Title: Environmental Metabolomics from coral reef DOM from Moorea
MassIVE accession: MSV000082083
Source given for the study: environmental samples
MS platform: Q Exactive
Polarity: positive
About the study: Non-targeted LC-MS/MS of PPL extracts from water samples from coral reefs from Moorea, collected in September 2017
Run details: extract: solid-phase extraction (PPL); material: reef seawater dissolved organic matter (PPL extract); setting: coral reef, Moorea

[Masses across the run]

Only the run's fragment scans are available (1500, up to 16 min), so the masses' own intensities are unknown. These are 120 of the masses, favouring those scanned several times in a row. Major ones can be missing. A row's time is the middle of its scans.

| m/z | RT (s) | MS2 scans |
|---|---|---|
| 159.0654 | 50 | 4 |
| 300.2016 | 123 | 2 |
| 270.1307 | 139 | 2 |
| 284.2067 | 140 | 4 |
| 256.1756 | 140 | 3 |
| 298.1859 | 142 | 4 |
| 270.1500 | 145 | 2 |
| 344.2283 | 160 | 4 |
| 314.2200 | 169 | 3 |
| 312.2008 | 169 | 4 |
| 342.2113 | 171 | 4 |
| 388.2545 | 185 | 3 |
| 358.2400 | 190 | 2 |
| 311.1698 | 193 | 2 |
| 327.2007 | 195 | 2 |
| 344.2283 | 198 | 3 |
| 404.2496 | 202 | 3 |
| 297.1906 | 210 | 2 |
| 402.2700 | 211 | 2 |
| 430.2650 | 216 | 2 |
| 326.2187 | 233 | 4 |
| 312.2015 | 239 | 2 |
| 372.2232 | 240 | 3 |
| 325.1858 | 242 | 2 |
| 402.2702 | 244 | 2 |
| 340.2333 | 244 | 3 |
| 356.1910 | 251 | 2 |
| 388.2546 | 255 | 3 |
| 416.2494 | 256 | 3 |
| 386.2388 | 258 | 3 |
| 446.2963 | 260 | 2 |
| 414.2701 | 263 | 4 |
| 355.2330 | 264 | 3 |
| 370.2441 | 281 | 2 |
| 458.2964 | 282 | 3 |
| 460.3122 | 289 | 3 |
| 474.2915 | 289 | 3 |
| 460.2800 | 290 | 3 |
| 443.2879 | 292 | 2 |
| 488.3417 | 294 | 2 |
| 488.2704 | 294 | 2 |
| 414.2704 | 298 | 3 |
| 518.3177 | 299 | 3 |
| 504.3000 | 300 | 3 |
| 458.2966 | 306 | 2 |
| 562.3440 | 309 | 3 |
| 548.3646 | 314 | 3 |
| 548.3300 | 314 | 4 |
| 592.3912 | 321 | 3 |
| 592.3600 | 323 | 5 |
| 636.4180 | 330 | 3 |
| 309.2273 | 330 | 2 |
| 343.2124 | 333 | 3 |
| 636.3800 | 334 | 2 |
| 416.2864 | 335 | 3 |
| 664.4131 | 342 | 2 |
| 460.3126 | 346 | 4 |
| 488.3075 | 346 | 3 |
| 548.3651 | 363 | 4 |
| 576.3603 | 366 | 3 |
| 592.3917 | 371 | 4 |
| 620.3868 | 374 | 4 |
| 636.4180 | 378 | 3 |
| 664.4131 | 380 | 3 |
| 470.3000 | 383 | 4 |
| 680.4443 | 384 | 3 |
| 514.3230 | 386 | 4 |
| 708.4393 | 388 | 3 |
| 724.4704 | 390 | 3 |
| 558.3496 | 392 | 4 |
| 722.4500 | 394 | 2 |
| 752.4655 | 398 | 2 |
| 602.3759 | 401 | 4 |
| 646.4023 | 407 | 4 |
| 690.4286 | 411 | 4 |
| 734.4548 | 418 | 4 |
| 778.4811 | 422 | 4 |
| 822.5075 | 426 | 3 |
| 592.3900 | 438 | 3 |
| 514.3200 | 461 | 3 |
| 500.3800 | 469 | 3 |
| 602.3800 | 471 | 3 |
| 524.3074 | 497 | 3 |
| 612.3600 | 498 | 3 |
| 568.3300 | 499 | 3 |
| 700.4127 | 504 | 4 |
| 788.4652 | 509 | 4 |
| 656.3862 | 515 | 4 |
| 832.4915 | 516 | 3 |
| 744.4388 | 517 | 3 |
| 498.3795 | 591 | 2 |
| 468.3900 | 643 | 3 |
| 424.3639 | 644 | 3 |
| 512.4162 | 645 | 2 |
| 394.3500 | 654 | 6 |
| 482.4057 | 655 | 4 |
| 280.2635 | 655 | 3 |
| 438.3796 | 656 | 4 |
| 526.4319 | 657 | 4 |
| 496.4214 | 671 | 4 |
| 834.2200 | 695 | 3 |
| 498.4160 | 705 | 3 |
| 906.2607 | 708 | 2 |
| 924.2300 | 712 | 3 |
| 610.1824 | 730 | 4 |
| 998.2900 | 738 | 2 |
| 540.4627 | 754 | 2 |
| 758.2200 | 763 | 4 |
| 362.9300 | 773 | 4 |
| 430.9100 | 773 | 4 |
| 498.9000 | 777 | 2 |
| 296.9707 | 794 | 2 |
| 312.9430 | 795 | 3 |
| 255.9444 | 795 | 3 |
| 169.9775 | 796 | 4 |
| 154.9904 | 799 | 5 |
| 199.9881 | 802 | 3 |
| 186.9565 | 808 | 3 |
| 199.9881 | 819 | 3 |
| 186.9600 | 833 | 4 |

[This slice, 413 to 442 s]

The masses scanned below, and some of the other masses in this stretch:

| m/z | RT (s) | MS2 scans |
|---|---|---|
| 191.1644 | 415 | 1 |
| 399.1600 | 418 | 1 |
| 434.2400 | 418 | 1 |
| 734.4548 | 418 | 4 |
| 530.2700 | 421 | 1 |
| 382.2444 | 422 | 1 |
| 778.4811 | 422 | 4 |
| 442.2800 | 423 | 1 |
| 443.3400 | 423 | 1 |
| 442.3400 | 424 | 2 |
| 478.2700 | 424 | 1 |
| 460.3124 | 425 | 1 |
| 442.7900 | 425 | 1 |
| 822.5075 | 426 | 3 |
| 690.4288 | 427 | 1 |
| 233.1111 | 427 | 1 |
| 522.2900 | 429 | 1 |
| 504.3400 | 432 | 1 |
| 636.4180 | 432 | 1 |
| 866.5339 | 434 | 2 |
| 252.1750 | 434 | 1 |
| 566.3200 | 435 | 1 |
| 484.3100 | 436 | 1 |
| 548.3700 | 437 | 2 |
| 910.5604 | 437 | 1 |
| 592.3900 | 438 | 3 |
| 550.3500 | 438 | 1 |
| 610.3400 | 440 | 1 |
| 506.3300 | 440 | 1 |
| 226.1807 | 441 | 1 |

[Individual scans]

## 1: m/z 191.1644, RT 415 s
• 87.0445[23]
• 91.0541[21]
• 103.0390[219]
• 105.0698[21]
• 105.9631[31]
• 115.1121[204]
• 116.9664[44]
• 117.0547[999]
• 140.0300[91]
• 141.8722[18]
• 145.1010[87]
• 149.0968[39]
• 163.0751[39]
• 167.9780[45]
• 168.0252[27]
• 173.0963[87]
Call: Best ion formula, uncertain: C10H23O3+. This ion alone may not settle the call. Some main peaks are unassigned, so the spectrum may be mixed.

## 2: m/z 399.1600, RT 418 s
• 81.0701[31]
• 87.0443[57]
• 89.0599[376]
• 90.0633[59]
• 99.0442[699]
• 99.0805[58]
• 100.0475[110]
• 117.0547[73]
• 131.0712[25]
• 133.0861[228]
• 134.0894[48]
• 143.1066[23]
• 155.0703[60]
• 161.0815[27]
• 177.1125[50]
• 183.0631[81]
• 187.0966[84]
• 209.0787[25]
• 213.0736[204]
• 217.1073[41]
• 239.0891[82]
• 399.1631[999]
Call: Fragments with one fitting formula: 155.0703 C8H11O3+, 117.0547 C5H9O3+, 99.0805 C6H11O+, 99.0442 C5H7O2+, 89.0599 C4H9O2+, 87.0443 C4H7O2+. Often a marker: 89.0599 (polyethylene glycol unit); isomers are possible.

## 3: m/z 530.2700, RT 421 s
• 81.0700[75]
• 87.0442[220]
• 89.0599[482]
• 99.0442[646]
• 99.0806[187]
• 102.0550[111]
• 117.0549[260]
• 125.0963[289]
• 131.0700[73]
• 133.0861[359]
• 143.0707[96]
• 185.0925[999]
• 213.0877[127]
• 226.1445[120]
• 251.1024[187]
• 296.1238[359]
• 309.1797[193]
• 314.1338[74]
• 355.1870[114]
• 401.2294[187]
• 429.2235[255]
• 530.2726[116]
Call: Fragments with one fitting formula: 143.0707 C7H11O3+, 131.0700 C6H11O3+, 125.0963 C8H13O+, 117.0549 C5H9O3+, 102.0550 C4H8NO2+, 99.0806 C6H11O+, 99.0442 C5H7O2+, 89.0599 C4H9O2+, 87.0442 C4H7O2+, 81.0700 C6H9+. Often a marker: 89.0599 (polyethylene glycol unit); isomers are possible.

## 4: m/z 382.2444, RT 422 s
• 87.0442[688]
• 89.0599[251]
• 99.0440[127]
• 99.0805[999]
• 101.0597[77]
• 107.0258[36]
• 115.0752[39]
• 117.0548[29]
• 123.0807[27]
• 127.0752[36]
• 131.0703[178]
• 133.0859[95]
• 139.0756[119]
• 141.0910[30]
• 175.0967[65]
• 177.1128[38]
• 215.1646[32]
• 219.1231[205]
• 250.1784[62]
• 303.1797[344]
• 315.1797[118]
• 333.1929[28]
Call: Best ion formula, uncertain: C17H36NO8+.
Peaks: 87.0442: C4H7O2+; 89.0599: C4H9O2+; 99.0440: C5H7O2+; 99.0805: C6H11O+; 101.0597: C5H9O2+; 131.0703: C6H11O3+; 139.0756: C8H11O2+; 175.0967: C8H15O4+; 219.1231: C10H19O5+; 303.1797: C15H27O6+; 315.1797: C16H27O6+
Possible structures for C17H32O8 [M+NH4]+ (probability): COC(=O)CCOCCOCCOCCOCCC(=O)OC(C)(C)C, p=7%; CC(C)(C)OC(=O)CCCOCCOCCOCCOCCC(=O)O, p=4%; not listed, p=89%

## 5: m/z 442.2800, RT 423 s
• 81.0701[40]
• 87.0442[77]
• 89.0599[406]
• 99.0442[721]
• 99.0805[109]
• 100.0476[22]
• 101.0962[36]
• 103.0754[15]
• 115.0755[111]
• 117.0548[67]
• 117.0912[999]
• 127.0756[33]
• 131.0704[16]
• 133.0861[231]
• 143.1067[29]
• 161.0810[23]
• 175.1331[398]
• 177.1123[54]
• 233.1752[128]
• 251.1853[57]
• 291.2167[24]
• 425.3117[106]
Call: Tentative formulas, best first: C23H40NO7+, score 0.79. Assuming C23H40NO7+: fragments: 251.1853 C12H27O5+, 233.1752 C12H25O4+, 175.1331 C9H19O3+, 117.0912 C6H13O2+, 117.0548 C5H9O3+, 115.0755 C6H11O2+, 99.0805 C6H11O+, 99.0442 C5H7O2+, 89.0599 C4H9O2+, 87.0442 C4H7O2+, 81.0701 C6H9+.

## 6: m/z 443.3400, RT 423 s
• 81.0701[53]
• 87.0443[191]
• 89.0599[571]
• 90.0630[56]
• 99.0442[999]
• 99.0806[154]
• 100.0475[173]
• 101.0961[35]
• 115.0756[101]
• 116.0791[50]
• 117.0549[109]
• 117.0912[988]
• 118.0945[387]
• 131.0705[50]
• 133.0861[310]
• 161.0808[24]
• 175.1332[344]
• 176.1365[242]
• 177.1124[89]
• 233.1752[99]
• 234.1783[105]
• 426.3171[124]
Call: Best ion formula, uncertain: C21H48NO8+. The selected precursor is its M+1 isotope peak.

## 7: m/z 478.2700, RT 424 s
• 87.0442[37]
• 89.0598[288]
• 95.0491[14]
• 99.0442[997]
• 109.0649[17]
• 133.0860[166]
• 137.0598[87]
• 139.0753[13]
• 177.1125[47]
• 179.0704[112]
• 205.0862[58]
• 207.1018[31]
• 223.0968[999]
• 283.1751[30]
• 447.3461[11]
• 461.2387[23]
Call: Fragments with one fitting formula: 137.0598 C8H9O2+, 99.0442 C5H7O2+, 89.0598 C4H9O2+. Often a marker: 89.0598 (polyethylene glycol unit); isomers are possible.

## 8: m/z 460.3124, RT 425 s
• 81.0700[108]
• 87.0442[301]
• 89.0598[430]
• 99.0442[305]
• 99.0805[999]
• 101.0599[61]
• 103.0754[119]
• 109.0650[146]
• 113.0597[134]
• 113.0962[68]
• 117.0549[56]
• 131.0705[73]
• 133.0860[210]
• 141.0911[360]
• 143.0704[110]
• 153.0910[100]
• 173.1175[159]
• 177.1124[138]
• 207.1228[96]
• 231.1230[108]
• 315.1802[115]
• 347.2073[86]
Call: Best ion formula, uncertain: C20H46NO10+. This ion alone may not settle the call.
Peaks: 81.0700: C6H9+; 87.0442: C4H7O2+; 89.0598: C4H9O2+; 99.0442: C5H7O2+; 99.0805: C6H11O+; 101.0599: C5H9O2+; 103.0754: C5H11O2+; 109.0650: C7H9O+; 113.0597: C6H9O2+; 113.0962: C7H13O+; 117.0549: C5H9O3+; 131.0705: C6H11O3+; 141.0911: C8H13O2+; 143.0704: C7H11O3+; 153.0910: C9H13O2+; 173.1175: C9H17O3+; 207.1228: C9H19O5+; 231.1230: C11H19O5+; 347.2073: C17H31O7+

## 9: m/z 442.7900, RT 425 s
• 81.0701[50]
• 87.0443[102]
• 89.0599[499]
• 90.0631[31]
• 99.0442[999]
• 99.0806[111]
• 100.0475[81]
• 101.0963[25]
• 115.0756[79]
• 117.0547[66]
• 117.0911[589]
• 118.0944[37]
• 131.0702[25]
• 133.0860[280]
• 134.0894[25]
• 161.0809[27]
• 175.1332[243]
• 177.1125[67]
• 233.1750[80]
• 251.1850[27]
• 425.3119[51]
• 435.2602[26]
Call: Fragments with one fitting formula: 117.0911 C6H13O2+, 117.0547 C5H9O3+, 115.0756 C6H11O2+, 99.0806 C6H11O+, 99.0442 C5H7O2+, 89.0599 C4H9O2+, 87.0443 C4H7O2+, 81.0701 C6H9+. Often a marker: 89.0599 (polyethylene glycol unit); isomers are possible.

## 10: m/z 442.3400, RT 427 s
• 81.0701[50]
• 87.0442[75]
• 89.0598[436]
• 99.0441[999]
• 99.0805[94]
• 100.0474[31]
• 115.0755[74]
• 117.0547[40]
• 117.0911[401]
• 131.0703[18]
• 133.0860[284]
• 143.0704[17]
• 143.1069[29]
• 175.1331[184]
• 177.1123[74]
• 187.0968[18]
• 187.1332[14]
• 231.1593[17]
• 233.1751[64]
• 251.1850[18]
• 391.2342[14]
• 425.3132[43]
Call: Tentatively PPG (7), CC(O)COC(C)COC(C)COC(C)COC(C)COC(C)COC(C)CO or a related isomer (C21H44O8, [M+NH4]+).
Peaks: 81.0701: C6H9+; 87.0442: C4H7O2+; 89.0598: C4H9O2+; 99.0441: C5H7O2+; 99.0805: C6H11O+; 115.0755: C6H11O2+; 117.0911: C6H13O2+; 175.1331: C9H19O3+; 233.1751: C12H25O4+

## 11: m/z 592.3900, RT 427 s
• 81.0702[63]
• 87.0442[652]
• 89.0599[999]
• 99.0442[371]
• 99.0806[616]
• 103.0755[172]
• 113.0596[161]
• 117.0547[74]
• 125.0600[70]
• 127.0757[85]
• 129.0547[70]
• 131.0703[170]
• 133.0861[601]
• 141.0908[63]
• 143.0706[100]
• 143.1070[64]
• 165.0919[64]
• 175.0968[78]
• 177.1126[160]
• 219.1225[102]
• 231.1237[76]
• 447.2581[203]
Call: Best ion formula, uncertain: C26H58NO13+. This ion alone may not settle the call.
Peaks: 81.0702: C6H9+; 87.0442: C4H7O2+; 89.0599: C4H9O2+; 99.0442: C5H7O2+; 99.0806: C6H11O+; 103.0755: C5H11O2+; 113.0596: C6H9O2+; 117.0547: C5H9O3+; 125.0600: C7H9O2+; 127.0757: C7H11O2+; 129.0547: C6H9O3+; 131.0703: C6H11O3+; 141.0908: C8H13O2+; 143.0706: C7H11O3+; 143.1070: C8H15O2+; 165.0919: C10H13O2+; 175.0968: C8H15O4+; 219.1225: C10H19O5+; 231.1237: C11H19O5+

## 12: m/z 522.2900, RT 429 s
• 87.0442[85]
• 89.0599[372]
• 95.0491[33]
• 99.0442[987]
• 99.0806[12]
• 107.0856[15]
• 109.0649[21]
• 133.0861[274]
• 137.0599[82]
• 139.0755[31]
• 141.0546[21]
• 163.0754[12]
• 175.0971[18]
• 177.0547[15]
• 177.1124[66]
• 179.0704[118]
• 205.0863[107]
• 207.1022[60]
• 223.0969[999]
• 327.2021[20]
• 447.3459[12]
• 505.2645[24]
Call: Best ion formula, uncertain: C22H45NNaO11+. This ion alone may not settle the call.
Peaks: 87.0442: C4H7O2+; 89.0599: C4H9O2+; 99.0442: C5H7O2+; 137.0599: C8H9O2+; 179.0704: C10H11O3+; 205.0863: C12H13O3+; 207.1022: C12H15O3+; 223.0969: C12H15O4+

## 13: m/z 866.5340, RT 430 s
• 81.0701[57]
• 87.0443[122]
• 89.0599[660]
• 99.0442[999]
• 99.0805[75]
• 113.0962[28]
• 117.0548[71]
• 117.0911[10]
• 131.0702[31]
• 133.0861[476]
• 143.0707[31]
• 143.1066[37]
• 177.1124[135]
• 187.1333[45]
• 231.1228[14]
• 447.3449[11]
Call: Likely formula C39H76O19 ([M+NH4]+, ion C39H80NO19+).
Peaks: 81.0701: C6H9+; 87.0443: C4H7O2+; 89.0599: C4H9O2+; 99.0442: C5H7O2+; 99.0805: C6H11O+; 117.0548: C5H9O3+; 187.1333: C10H19O3+

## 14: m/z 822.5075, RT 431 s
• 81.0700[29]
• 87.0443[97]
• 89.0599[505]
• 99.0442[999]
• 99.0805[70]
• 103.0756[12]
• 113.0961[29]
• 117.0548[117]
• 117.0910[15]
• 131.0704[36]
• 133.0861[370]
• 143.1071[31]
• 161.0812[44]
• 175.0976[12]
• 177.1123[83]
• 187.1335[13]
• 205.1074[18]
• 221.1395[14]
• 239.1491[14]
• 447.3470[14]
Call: Likely formula C37H72O18 ([M+NH4]+, ion C37H76NO18+).
Peaks: 87.0443: C4H7O2+; 89.0599: C4H9O2+; 99.0442: C5H7O2+; 99.0805: C6H11O+; 117.0548: C5H9O3+; 161.0812: C7H13O4+

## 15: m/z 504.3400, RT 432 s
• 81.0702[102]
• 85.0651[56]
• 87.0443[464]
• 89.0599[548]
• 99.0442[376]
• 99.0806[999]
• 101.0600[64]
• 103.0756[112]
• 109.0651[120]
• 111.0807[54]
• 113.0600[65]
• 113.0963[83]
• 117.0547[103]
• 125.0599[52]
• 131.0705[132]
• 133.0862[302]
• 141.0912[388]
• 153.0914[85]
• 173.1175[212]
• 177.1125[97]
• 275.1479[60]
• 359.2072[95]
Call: Fragments with one fitting formula: 173.1175 C9H17O3+, 153.0914 C9H13O2+, 141.0912 C8H13O2+, 131.0705 C6H11O3+, 125.0599 C7H9O2+, 117.0547 C5H9O3+, 113.0963 C7H13O+, 113.0600 C6H9O2+, 111.0807 C7H11O+, 109.0651 C7H9O+, 103.0756 C5H11O2+, 101.0600 C5H9O2+, 99.0806 C6H11O+, 99.0442 C5H7O2+, 89.0599 C4H9O2+, 87.0443 C4H7O2+, 85.0651 C5H9O+, 81.0702 C6H9+. Often a marker: 89.0599 (polyethylene glycol unit); isomers are possible.

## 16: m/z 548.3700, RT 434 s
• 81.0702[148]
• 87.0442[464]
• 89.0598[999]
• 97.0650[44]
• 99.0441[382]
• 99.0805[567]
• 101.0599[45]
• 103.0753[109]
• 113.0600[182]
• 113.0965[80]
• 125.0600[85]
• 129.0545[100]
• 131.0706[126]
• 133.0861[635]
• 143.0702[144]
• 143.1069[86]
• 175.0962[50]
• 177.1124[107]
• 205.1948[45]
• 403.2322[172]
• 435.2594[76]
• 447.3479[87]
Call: Fragments with one fitting formula: 143.1069 C8H15O2+, 143.0702 C7H11O3+, 131.0706 C6H11O3+, 129.0545 C6H9O3+, 125.0600 C7H9O2+, 113.0965 C7H13O+, 113.0600 C6H9O2+, 103.0753 C5H11O2+, 99.0805 C6H11O+, 99.0441 C5H7O2+, 89.0598 C4H9O2+, 87.0442 C4H7O2+, 81.0702 C6H9+. Often a marker: 89.0598 (polyethylene glycol unit); isomers are possible.

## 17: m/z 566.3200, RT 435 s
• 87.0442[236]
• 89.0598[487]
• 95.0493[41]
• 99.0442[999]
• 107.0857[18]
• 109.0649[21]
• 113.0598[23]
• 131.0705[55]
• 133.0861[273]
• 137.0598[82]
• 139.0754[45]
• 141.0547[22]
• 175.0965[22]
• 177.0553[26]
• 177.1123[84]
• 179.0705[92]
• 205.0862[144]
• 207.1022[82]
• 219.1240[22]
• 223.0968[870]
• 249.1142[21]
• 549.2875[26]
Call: Fragments with one fitting formula: 137.0598 C8H9O2+, 131.0705 C6H11O3+, 99.0442 C5H7O2+, 89.0598 C4H9O2+, 87.0442 C4H7O2+. Often a marker: 89.0598 (polyethylene glycol unit); isomers are possible.

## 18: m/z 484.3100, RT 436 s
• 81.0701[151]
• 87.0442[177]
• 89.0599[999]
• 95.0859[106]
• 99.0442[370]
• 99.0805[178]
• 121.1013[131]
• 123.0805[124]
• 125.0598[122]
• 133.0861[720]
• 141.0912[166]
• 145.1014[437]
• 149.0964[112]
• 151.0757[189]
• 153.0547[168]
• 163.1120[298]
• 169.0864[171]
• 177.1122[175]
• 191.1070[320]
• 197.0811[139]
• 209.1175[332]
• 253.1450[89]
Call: Likely formula C22H42O10 ([M+NH4]+, ion C22H46NO10+).
Peaks: 81.0701: C6H9+; 87.0442: C4H7O2+; 89.0599: C4H9O2+; 95.0859: C7H11+; 99.0442: C5H7O2+; 99.0805: C6H11O+; 121.1013: C9H13+; 123.0805: C8H11O+; 125.0598: C7H9O2+; 141.0912: C8H13O2+; 145.1014: C11H13+; 149.0964: C10H13O+; 151.0757: C9H11O2+; 153.0547: C8H9O3+; 163.1120: C11H15O+; 169.0864: C9H13O3+; 191.1070: C12H15O2+; 197.0811: C10H13O4+; 209.1175: C12H17O3+

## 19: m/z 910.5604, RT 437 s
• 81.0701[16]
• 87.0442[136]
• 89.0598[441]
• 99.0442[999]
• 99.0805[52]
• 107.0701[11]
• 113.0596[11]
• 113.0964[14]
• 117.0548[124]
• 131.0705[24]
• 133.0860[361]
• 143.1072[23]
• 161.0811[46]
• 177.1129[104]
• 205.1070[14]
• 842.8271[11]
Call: Fragments with one fitting formula: 117.0548 C5H9O3+, 99.0805 C6H11O+, 99.0442 C5H7O2+, 89.0598 C4H9O2+, 87.0442 C4H7O2+. Often a marker: 89.0598 (polyethylene glycol unit); isomers are possible.

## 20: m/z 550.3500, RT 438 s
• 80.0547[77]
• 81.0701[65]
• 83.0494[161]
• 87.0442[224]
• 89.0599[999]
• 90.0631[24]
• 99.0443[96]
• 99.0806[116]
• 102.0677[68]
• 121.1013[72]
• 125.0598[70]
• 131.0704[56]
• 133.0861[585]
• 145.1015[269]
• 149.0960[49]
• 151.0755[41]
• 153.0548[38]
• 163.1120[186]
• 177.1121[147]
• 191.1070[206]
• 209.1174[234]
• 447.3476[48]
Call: Tentative formulas, best first: C29H48N3O7+, score 0.16; C27H53NO8P+, score 0.12. Fragments with one fitting formula: 163.1120 C11H15O+, 145.1015 C11H13+, 131.0704 C6H11O3+, 125.0598 C7H9O2+, 121.1013 C9H13+, 99.0806 C6H11O+, 99.0443 C5H7O2+, 89.0599 C4H9O2+, 87.0442 C4H7O2+, 83.0494 C5H7O+, 81.0701 C6H9+. Often a marker: 89.0599 (polyethylene glycol unit); isomers are possible.

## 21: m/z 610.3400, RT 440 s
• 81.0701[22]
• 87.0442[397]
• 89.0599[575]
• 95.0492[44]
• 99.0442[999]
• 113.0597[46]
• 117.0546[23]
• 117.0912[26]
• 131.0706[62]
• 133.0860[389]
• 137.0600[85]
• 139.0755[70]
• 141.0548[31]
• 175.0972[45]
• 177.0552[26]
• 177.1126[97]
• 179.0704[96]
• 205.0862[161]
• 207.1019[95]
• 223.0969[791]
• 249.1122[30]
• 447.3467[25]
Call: Tentative formulas, best first: C35H48NO8+, score 0.17. Fragments with one fitting formula: 139.0755 C8H11O2+, 137.0600 C8H9O2+, 131.0706 C6H11O3+, 99.0442 C5H7O2+, 89.0599 C4H9O2+, 87.0442 C4H7O2+. Often a marker: 89.0599 (polyethylene glycol unit); isomers are possible.

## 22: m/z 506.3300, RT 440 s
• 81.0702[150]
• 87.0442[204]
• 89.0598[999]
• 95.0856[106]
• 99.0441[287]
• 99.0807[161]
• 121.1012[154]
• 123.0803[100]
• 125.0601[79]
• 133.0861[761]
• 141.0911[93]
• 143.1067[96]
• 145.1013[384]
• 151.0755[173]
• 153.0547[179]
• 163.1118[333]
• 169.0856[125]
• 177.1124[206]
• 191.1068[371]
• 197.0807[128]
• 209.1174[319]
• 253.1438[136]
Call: Fragments with one fitting formula: 163.1118 C11H15O+, 153.0547 C8H9O3+, 151.0755 C9H11O2+, 145.1013 C11H13+, 143.1067 C8H15O2+, 141.0911 C8H13O2+, 125.0601 C7H9O2+, 123.0803 C8H11O+, 121.1012 C9H13+, 99.0807 C6H11O+, 99.0441 C5H7O2+, 95.0856 C7H11+, 89.0598 C4H9O2+, 87.0442 C4H7O2+, 81.0702 C6H9+. Often a marker: 89.0598 (polyethylene glycol unit); isomers are possible.

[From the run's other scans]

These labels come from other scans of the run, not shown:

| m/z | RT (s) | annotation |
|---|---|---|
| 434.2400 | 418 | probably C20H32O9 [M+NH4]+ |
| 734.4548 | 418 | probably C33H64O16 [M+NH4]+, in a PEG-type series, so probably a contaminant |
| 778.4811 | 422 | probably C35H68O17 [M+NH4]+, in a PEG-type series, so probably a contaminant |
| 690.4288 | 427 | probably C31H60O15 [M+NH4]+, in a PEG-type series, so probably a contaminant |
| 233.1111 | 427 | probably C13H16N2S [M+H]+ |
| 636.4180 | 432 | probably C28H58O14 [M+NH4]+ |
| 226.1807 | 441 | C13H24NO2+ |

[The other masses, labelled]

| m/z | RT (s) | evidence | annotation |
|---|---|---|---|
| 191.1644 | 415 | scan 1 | tentatively C10H23O3+ (the spectrum may be mixed) |
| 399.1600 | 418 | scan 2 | unknown |
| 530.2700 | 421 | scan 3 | unknown |
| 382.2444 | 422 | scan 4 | tentatively C17H36NO8+ |
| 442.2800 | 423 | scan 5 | unknown |
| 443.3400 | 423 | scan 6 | perhaps an isotope peak of C21H48NO8+ |
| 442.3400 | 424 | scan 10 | tentatively PPG (7) or an isomer, C21H44O8 [M+NH4]+, usually a lab contaminant |
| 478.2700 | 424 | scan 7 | unknown |
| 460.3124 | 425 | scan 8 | tentatively C20H46NO10+ |
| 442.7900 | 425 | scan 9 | unknown |
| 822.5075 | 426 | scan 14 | probably C37H72O18 [M+NH4]+, in a PEG-type series, so probably a contaminant |
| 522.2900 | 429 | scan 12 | tentatively C22H45NNaO11+ |
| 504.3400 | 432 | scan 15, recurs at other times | unknown (perhaps background, or a peak's tail) |
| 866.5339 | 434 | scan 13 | probably C39H76O19 [M+NH4]+, in a PEG-type series, so probably a contaminant |
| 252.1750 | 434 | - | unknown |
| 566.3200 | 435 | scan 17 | unknown |
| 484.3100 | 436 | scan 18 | probably C22H42O10 [M+NH4]+ |
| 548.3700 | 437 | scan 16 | unknown |
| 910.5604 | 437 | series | probably an ethoxylated polymer, one of a series with steps of C2H4O |
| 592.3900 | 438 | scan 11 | tentatively C26H58NO13+ |
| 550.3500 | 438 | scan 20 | unknown |
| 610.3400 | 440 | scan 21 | unknown |
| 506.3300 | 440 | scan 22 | unknown |